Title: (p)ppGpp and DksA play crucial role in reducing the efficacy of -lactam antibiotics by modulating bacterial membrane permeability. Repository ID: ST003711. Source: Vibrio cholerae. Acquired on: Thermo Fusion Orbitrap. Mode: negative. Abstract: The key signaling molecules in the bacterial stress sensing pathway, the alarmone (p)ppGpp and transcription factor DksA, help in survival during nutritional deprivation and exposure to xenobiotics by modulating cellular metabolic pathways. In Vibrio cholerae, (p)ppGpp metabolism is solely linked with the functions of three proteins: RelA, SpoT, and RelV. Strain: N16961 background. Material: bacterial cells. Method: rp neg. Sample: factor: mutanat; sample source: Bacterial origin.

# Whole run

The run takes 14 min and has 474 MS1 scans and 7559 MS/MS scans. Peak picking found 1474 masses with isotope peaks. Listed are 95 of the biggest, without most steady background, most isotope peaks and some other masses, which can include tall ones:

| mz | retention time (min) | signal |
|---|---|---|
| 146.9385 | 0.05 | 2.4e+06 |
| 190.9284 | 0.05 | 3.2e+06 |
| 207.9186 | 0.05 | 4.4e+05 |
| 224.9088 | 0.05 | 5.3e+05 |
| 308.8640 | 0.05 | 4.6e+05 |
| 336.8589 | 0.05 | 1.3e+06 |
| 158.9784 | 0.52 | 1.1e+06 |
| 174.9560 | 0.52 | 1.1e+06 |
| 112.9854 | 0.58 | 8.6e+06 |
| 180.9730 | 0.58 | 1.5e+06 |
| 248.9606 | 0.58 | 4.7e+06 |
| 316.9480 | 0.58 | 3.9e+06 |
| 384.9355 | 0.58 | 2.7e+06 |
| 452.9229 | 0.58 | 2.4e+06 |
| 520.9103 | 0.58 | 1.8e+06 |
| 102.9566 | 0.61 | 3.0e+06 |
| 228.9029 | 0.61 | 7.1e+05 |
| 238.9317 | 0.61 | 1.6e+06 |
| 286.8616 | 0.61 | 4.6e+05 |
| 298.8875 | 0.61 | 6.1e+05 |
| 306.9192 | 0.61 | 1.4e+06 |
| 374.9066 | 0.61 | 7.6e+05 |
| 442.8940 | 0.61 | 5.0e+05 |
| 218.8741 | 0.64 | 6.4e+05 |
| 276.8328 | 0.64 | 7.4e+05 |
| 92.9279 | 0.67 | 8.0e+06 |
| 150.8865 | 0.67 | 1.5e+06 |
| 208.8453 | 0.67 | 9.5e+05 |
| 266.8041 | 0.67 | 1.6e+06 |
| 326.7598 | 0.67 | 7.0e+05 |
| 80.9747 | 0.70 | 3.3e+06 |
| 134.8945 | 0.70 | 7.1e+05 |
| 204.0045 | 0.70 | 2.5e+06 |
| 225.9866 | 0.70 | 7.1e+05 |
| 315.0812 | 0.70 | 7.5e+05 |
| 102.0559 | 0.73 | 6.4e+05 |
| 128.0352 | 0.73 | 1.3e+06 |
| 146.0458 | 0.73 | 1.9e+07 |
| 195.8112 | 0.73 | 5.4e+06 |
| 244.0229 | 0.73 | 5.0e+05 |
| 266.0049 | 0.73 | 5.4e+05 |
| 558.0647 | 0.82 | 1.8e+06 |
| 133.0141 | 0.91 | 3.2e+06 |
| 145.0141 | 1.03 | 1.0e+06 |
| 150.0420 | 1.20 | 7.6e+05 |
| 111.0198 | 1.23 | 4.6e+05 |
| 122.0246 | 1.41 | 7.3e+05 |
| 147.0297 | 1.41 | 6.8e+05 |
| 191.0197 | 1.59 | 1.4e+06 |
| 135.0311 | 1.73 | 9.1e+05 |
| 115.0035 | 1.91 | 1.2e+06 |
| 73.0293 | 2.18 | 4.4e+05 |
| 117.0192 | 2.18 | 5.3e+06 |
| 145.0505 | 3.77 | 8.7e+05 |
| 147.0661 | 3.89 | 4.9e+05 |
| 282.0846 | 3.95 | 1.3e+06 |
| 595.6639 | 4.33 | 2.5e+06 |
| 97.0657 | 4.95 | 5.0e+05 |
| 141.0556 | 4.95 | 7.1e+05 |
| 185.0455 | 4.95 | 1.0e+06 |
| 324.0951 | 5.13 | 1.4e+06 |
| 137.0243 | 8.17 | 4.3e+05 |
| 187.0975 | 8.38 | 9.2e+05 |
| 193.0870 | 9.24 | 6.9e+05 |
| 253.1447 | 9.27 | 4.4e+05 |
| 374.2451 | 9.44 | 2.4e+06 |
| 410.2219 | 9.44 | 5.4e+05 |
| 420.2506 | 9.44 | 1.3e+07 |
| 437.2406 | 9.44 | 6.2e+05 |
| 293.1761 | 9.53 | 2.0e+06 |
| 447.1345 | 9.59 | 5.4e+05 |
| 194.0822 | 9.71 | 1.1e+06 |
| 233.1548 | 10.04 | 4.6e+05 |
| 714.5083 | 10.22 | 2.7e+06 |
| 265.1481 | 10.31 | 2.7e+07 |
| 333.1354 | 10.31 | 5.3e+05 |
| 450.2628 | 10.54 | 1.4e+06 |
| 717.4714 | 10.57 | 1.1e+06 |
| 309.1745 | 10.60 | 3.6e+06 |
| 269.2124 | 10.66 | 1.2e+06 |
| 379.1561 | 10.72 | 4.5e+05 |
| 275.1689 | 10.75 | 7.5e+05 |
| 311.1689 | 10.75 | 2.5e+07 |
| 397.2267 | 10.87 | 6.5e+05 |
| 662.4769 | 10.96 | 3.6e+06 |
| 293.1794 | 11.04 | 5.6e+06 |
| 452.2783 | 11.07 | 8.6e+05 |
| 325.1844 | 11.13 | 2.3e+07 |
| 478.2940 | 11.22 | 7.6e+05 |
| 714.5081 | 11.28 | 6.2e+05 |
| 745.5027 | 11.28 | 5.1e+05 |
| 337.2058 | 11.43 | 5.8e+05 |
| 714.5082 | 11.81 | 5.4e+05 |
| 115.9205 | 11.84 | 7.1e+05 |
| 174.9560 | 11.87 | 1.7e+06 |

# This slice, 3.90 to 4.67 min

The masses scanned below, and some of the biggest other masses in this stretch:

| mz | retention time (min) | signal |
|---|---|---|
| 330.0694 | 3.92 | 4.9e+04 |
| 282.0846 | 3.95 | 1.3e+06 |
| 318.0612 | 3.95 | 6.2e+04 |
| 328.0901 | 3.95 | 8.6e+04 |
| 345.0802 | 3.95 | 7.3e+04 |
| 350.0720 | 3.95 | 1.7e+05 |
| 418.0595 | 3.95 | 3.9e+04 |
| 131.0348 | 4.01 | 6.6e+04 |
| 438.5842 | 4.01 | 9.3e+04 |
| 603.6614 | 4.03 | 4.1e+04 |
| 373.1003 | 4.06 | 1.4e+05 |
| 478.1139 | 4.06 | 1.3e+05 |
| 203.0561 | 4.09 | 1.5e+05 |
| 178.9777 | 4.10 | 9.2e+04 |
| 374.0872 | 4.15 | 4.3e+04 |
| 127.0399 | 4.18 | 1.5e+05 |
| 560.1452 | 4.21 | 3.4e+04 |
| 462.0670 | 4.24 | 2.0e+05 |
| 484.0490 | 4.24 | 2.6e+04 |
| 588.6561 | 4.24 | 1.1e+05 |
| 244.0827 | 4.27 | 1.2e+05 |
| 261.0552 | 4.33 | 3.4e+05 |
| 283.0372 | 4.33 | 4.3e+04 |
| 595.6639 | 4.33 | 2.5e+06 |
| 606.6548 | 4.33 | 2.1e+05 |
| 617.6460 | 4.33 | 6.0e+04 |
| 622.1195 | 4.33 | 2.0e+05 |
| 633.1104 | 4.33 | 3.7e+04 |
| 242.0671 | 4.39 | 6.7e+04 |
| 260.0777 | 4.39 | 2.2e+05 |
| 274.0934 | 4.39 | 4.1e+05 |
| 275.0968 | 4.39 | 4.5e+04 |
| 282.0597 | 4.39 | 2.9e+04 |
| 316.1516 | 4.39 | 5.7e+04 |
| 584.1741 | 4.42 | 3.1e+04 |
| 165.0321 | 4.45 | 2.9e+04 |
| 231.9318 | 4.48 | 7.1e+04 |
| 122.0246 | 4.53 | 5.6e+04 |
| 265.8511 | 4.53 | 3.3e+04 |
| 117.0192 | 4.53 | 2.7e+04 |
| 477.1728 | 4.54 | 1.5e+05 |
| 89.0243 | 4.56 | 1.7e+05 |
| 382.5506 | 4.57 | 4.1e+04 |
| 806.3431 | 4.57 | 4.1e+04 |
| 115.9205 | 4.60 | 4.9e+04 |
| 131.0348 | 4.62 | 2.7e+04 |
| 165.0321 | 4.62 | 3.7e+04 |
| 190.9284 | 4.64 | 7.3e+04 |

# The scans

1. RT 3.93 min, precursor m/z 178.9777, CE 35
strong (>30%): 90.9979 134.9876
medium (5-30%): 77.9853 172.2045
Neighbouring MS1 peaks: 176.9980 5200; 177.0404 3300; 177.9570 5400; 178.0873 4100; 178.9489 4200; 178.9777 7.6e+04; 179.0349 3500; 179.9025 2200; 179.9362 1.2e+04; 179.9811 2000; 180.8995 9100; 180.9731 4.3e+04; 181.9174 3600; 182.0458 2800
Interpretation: Likely inorganic or metal-containing ion. This scan alone may not settle the call.

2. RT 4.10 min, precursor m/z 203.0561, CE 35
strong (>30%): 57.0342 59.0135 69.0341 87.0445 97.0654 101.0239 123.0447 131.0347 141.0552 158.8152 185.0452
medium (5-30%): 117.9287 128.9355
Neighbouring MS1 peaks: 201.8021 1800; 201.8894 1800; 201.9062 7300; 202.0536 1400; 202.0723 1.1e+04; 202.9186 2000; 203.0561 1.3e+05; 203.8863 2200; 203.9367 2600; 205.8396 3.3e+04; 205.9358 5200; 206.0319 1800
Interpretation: C8H11O6-; most likely C8H12O6 as [M-H]-. No structure assigned.
Chance of each structure for C8H12O6 [M-H]-: pentane-1,3,5-tricarboxylic acid, O=C(O)CCC(CCC(=O)O)C(=O)O 11%; something else 89%
Annotated peaks: m/z 57.0342 C3H5O-; m/z 59.0135 C2H3O2-; m/z 69.0341 C4H5O-; m/z 87.0445 C4H7O2-; m/z 97.0654 C6H9O-; m/z 101.0239 C4H5O3-; m/z 123.0447 C7H7O2- (CH4O4 lost); m/z 131.0347 C5H7O4- (C3H4O2 lost); m/z 141.0552 C7H9O3- (CH2O3 lost); m/z 185.0452 C8H9O5- (H2O lost)

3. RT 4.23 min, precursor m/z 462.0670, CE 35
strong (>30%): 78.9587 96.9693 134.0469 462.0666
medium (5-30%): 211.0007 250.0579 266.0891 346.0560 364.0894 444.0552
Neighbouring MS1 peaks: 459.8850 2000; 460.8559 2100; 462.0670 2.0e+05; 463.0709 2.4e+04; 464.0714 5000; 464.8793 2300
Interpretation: Best structure, with high confidence: N(6)-(1,2-dicarboxyethyl)-AMP, O=C(O)CC(Nc1ncnc2c1ncn2C1OC(COP(=O)(O)O)C(O)C1O)C(=O)O (C14H18N5O11P, [M-H]-). Class: Purine nucleotides.
Chance of each structure for C14H18N5O11P [M-H]-: N(6)-(1,2-dicarboxyethyl)-AMP, O=C(O)CC(Nc1ncnc2c1ncn2C1OC(COP(=O)(O)O)C(O)C1O)C(=O)O 93%; something else 7%
Annotated peaks: m/z 78.9587 O3P- metaphosphate; m/z 96.9693 H2O4P- dihydrogen phosphate; m/z 134.0469 C5H4N5- deprotonated adenine; m/z 211.0007 C5H8O7P- (piece *C1OC(COP(=O)(O)O)C(O)C1O); m/z 250.0579 C9H8N5O4- (piece *n1cnc2c(NC(CC(=O)O)C(=O)O)ncnc21); m/z 266.0891 C10H12N5O4-; m/z 346.0560 C10H13N5O7P- (piece *Nc1ncnc2c1ncn2C1OC(COP(=O)(O)O)C(O)C1O); m/z 364.0894 C14H14N5O7- (piece *CC1OC(n2cnc3c(NC(CC(=O)O)C(=O)O)ncnc32)C(O)C1O); m/z 444.0552 C14H15N5O10P- (H2O lost); m/z 462.0666 precursor

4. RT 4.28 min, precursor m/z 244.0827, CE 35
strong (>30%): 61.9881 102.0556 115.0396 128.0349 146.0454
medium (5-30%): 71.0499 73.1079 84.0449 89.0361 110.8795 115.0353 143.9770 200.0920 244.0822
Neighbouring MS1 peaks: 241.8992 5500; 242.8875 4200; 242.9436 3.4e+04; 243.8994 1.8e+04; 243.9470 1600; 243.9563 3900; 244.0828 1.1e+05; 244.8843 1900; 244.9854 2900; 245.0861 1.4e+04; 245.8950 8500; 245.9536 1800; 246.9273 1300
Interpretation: Composition C10H14NO6-; not identified further. Class: Carboxylic acids and derivatives.
Annotated peaks: m/z 71.0499 C4H7O-; m/z 84.0449 C4H6NO-; m/z 102.0556 C4H8NO2-; m/z 115.0396 C5H7O3-; m/z 128.0349 C5H6NO3-; m/z 146.0454 C5H8NO4- (C5H6O2 lost); m/z 200.0920 C9H14NO4- (CO2 lost); m/z 244.0822 precursor

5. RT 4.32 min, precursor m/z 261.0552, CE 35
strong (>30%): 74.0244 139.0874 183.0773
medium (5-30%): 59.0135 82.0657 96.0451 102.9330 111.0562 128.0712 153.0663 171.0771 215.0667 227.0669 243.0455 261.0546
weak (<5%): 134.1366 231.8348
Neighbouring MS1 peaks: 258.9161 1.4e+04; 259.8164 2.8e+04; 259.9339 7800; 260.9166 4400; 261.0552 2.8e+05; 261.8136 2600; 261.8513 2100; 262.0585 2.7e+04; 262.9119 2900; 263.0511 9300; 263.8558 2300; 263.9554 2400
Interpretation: C9H13N2O5S-; most likely C9H14N2O5S as [M-H]-. No structure assigned. Class: Carboxylic acids and derivatives.
Chance of each structure for C9H14N2O5S [M-H]-: O=C(O)CNC(=O)C1CCSCC(C(=O)O)N1 (in silico) 14%; 2-(1,3-thiazolidine-4-carbonylamino)pentanedioic acid, O=C(O)CCC(NC(=O)C1CSCN1)C(=O)O 3%; something else 83%
Annotated peaks: m/z 59.0135 C2H3O2-; m/z 74.0244 C2H4NO2-; m/z 82.0657 C5H8N-; m/z 96.0451 C5H6NO-; m/z 111.0562 C5H7N2O-; m/z 128.0712 C6H10NO2-; m/z 139.0874 C7H11N2O-; m/z 153.0663 C7H9N2O2-; m/z 171.0771 C7H11N2O3- (C2H2O2S lost); m/z 183.0773 C8H11N2O3- (CH2O2S lost); m/z 215.0667 C8H11N2O5- (CH2S lost); m/z 227.0669 C9H11N2O5- (H2S lost); m/z 261.0546 precursor

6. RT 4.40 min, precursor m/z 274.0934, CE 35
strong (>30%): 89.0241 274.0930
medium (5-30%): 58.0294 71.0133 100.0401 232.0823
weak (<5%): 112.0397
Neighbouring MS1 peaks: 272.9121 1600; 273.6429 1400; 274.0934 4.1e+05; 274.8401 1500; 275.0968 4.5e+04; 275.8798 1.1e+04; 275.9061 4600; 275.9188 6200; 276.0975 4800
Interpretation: C11H16NO7-; most likely C11H17NO7 as [M-H]-. No structure assigned.
Chance of each structure for C11H17NO7 [M-H]-: CC(O)=NC1C2OCC(O2)C(O)C1OC(C)C(=O)O 43%; CC(=O)NC1C2COC(O2)C(O)C1OC(C)C(=O)O 6%; something else 51%
Annotated peaks: m/z 58.0294 C2H4NO-; m/z 71.0133 C3H3O2-; m/z 89.0241 C3H5O3-; m/z 100.0401 C4H6NO2-; m/z 112.0397 C5H6NO2-; m/z 232.0823 C9H14NO6- (C2H2O lost); m/z 274.0930 precursor

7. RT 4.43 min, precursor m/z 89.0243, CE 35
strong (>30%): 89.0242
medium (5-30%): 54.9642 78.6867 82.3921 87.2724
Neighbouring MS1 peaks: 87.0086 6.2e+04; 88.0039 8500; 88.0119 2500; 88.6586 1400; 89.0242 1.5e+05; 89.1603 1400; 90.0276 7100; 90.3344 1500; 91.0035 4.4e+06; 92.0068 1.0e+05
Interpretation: Composition C3H5O3-; not identified further. This scan alone may not settle the call.

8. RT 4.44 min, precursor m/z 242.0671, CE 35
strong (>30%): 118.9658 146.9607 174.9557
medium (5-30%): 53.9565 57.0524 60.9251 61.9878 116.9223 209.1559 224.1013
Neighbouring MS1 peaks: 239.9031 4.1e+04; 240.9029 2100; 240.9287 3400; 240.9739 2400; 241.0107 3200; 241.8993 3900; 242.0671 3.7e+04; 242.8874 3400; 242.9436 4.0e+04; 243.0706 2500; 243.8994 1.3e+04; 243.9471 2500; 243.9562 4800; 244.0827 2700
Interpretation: Composition C10H12NO6-; not identified further. Another ion of the same compound would help confirm this. Some main peaks are unassigned, so the spectrum may be mixed.

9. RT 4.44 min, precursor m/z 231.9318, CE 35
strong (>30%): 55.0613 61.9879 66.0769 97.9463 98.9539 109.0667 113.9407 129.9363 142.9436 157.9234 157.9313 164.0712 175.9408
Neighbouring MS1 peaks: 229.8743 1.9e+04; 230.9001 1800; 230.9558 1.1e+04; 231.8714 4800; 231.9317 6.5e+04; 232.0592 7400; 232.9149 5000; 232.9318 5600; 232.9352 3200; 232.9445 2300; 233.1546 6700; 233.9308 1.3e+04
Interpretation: Likely inorganic or metal-containing ion.

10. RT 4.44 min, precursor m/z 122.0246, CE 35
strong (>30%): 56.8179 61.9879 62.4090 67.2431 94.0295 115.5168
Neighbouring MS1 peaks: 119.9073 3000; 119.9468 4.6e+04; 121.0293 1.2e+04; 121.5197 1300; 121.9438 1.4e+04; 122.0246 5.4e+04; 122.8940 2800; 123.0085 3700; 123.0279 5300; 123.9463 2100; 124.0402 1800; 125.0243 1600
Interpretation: Best ion formula, uncertain: C6H4NO2-. Some main peaks are unassigned, so the spectrum may be mixed.

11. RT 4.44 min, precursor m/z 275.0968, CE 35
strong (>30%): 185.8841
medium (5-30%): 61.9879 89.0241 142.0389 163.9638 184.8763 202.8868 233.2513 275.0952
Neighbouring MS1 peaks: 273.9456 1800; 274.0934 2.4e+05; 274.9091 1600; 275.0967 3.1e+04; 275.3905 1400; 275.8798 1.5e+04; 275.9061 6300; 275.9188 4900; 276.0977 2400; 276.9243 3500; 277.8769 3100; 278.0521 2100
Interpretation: Composition C11H16NO7-; not identified further. What was isolated is the M+1 isotope of that ion.

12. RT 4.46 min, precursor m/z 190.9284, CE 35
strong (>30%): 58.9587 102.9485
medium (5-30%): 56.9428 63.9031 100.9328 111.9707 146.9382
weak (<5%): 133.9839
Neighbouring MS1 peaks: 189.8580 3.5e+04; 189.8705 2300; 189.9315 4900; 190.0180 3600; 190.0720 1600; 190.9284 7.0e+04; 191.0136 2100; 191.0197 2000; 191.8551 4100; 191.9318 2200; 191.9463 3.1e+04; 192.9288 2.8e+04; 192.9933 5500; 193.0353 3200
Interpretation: Likely inorganic or metal-containing ion.

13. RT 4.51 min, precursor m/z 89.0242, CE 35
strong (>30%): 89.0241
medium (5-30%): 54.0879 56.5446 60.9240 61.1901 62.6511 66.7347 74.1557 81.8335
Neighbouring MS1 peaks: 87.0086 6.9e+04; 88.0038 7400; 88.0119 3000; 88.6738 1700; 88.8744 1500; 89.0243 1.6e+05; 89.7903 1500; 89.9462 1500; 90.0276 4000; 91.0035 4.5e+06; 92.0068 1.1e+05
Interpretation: Best ion formula, uncertain: C3H5O3-. May be an in-source fragment.

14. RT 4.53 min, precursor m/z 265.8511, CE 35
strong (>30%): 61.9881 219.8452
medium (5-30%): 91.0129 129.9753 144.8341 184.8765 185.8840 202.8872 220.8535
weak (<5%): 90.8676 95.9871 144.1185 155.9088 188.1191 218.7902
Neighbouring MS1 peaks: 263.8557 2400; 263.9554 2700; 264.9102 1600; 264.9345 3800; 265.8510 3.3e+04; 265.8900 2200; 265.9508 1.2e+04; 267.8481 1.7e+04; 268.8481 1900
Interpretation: Likely inorganic or metal-containing ion.

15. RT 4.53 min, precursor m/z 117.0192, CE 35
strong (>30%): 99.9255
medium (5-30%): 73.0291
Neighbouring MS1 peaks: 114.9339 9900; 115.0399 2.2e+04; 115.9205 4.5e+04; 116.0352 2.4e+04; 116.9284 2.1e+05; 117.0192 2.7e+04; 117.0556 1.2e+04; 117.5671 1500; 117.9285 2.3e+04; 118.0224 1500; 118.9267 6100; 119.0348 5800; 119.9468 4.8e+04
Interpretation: Likely inorganic or metal-containing ion. The spectrum may be mixed.

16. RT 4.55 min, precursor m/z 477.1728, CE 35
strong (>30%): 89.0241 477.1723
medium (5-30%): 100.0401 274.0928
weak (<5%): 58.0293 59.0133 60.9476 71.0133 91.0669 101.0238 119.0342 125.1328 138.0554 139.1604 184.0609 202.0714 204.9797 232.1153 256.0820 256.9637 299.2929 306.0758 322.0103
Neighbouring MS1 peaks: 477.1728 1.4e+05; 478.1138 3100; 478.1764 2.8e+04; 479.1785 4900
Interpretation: [M-H]- of C19H30N2O12; best candidate, uncertain: (NAG)(anNAM)-None, CC(=O)NC1C(OC2C3COC(O3)C(NC(C)=O)C2OC(C)C(=O)O)OC(CO)C(O)C1O.
Chance of each structure for C19H30N2O12 [M-H]-: (NAG)(anNAM)-None, CC(=O)NC1C(OC2C3COC(O3)C(NC(C)=O)C2OC(C)C(=O)O)OC(CO)C(O)C1O 64%; something else 36%
Annotated peaks: m/z 58.0293 C2H4NO-; m/z 59.0133 C2H3O2-; m/z 71.0133 C3H3O2-; m/z 89.0241 C3H5O3-; m/z 100.0401 C4H6NO2-; m/z 101.0238 C4H5O3-; m/z 119.0342 C4H7O4-; m/z 125.1328 C9H17-; m/z 138.0554 C7H8NO2-; m/z 184.0609 C8H10NO4-; m/z 202.0714 C8H12NO5-; m/z 256.0820 C11H14NO6-; m/z 274.0928 C11H16NO7-; m/z 477.1723 precursor

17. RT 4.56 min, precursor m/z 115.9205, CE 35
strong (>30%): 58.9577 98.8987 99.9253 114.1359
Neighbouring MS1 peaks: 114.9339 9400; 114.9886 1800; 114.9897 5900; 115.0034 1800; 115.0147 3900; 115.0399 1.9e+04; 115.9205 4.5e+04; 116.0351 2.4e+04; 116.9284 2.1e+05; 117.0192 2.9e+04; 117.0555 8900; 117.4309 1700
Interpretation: Likely inorganic or metal-containing ion.

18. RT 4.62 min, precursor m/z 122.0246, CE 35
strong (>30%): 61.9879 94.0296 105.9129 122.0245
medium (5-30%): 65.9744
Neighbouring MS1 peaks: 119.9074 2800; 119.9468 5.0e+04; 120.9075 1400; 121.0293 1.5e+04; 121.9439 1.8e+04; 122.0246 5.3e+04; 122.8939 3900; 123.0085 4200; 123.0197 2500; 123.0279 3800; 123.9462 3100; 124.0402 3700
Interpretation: Best ion formula, uncertain: C6H4NO2-. This scan alone may not settle the call. Some main peaks are unassigned, so the spectrum may be mixed.

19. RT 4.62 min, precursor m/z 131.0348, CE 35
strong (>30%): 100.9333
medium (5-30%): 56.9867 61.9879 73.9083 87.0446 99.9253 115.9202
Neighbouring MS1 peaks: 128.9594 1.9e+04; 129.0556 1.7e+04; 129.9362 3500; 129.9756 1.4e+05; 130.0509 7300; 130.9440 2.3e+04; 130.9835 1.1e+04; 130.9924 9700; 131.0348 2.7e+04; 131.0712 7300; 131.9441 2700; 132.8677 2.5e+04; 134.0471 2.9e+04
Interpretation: Best ion formula, uncertain: C5H7O4-. Some main peaks are unassigned, so the spectrum may be mixed. The spectrum may be mixed.

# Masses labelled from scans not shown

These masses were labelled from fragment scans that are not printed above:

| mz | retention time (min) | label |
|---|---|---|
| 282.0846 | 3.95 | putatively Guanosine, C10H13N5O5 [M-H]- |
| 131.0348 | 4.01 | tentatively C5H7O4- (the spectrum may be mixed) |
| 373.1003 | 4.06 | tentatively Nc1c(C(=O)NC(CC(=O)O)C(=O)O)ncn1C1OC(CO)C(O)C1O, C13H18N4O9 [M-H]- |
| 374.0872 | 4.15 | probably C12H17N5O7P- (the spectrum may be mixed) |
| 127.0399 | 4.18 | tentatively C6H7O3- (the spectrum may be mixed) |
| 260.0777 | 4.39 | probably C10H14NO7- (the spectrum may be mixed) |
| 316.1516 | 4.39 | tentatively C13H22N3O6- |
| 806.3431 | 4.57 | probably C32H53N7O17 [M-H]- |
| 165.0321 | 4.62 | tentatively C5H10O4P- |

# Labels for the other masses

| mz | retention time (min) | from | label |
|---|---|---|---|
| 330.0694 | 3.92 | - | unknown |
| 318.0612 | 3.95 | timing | probably [M+Cl]- of the molecule that gives 282.0846 (putatively Guanosine) |
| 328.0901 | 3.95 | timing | probably [M+HCOO]- of the molecule that gives 282.0846 (putatively Guanosine) |
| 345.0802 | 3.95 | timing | probably [M+NO3]- of the molecule that gives 282.0846 (putatively Guanosine) |
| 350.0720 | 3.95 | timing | probably [M-H+HCOONa]- of the molecule that gives 282.0846 (putatively Guanosine) |
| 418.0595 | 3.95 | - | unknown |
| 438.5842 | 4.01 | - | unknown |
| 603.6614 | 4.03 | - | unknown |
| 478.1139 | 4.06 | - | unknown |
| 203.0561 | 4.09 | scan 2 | probably C8H12O6 [M-H]- |
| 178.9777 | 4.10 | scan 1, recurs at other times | probably an inorganic or metal-containing ion (perhaps background, or a peak's tail) |
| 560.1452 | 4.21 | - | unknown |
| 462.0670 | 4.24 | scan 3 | N(6)-(1,2-dicarboxyethyl)-AMP, C14H18N5O11P [M-H]- |
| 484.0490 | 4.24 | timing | probably [M+Na-2H]- of the molecule that gives 462.0670 (N(6)-(1,2-dicarboxyethyl)-AMP) |
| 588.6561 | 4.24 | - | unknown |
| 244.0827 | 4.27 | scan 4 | C10H14NO6- |
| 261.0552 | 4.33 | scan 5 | probably C9H14N2O5S [M-H]- |
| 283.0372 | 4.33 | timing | probably [M+Na-2H]- of the molecule that gives 261.0552 (C9H14N2O5S) |
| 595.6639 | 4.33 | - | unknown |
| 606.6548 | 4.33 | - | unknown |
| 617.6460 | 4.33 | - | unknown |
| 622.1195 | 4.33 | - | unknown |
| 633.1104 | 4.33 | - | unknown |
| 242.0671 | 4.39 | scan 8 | probably C10H12NO6- (the spectrum may be mixed) |
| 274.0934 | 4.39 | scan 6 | probably C11H17NO7 [M-H]- |
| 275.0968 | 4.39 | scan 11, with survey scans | probably an isotope peak of 274.0934 |
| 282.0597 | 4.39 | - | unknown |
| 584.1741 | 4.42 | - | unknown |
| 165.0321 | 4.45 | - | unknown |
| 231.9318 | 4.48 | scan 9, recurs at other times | probably an inorganic or metal-containing ion (perhaps background, or a peak's tail) |
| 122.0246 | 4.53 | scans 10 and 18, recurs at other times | tentatively C6H4NO2- (the spectrum may be mixed) (perhaps background, or a peak's tail) |
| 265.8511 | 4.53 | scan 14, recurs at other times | probably an inorganic or metal-containing ion (perhaps background, or a peak's tail) |
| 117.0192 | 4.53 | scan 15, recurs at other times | probably an inorganic or metal-containing ion (perhaps background, or a peak's tail) |
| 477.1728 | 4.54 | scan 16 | tentatively (NAG)(anNAM)-None, C19H30N2O12 [M-H]- |
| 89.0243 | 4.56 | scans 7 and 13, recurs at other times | probably C3H5O3- (perhaps background, or a peak's tail) |
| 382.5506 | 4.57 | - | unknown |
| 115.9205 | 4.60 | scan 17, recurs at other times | probably an inorganic or metal-containing ion (perhaps background, or a peak's tail) |
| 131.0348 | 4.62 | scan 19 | tentatively C5H7O4- (the spectrum may be mixed) |
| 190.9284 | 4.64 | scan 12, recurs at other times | probably an inorganic or metal-containing ion (perhaps background, or a peak's tail) |

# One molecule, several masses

- At 3.95 min, 5 masses probably come from one molecule, putatively Guanosine (C10H13N5O5): 282.0846 [M-H]-, 328.0901 [M+HCOO]-, 318.0612 [M+Cl]-, 345.0802 [M+NO3]- and 350.0720 [M-H+HCOONa]-.
- At 4.24 min, 2 masses probably come from one molecule, N(6)-(1,2-dicarboxyethyl)-AMP (C14H18N5O11P): 462.0670 [M-H]- and 484.0490 [M+Na-2H]-.
- At 4.33 min, 2 masses probably come from one molecule, C9H14N2O5S: 261.0552 [M-H]- and 283.0372 [M+Na-2H]-.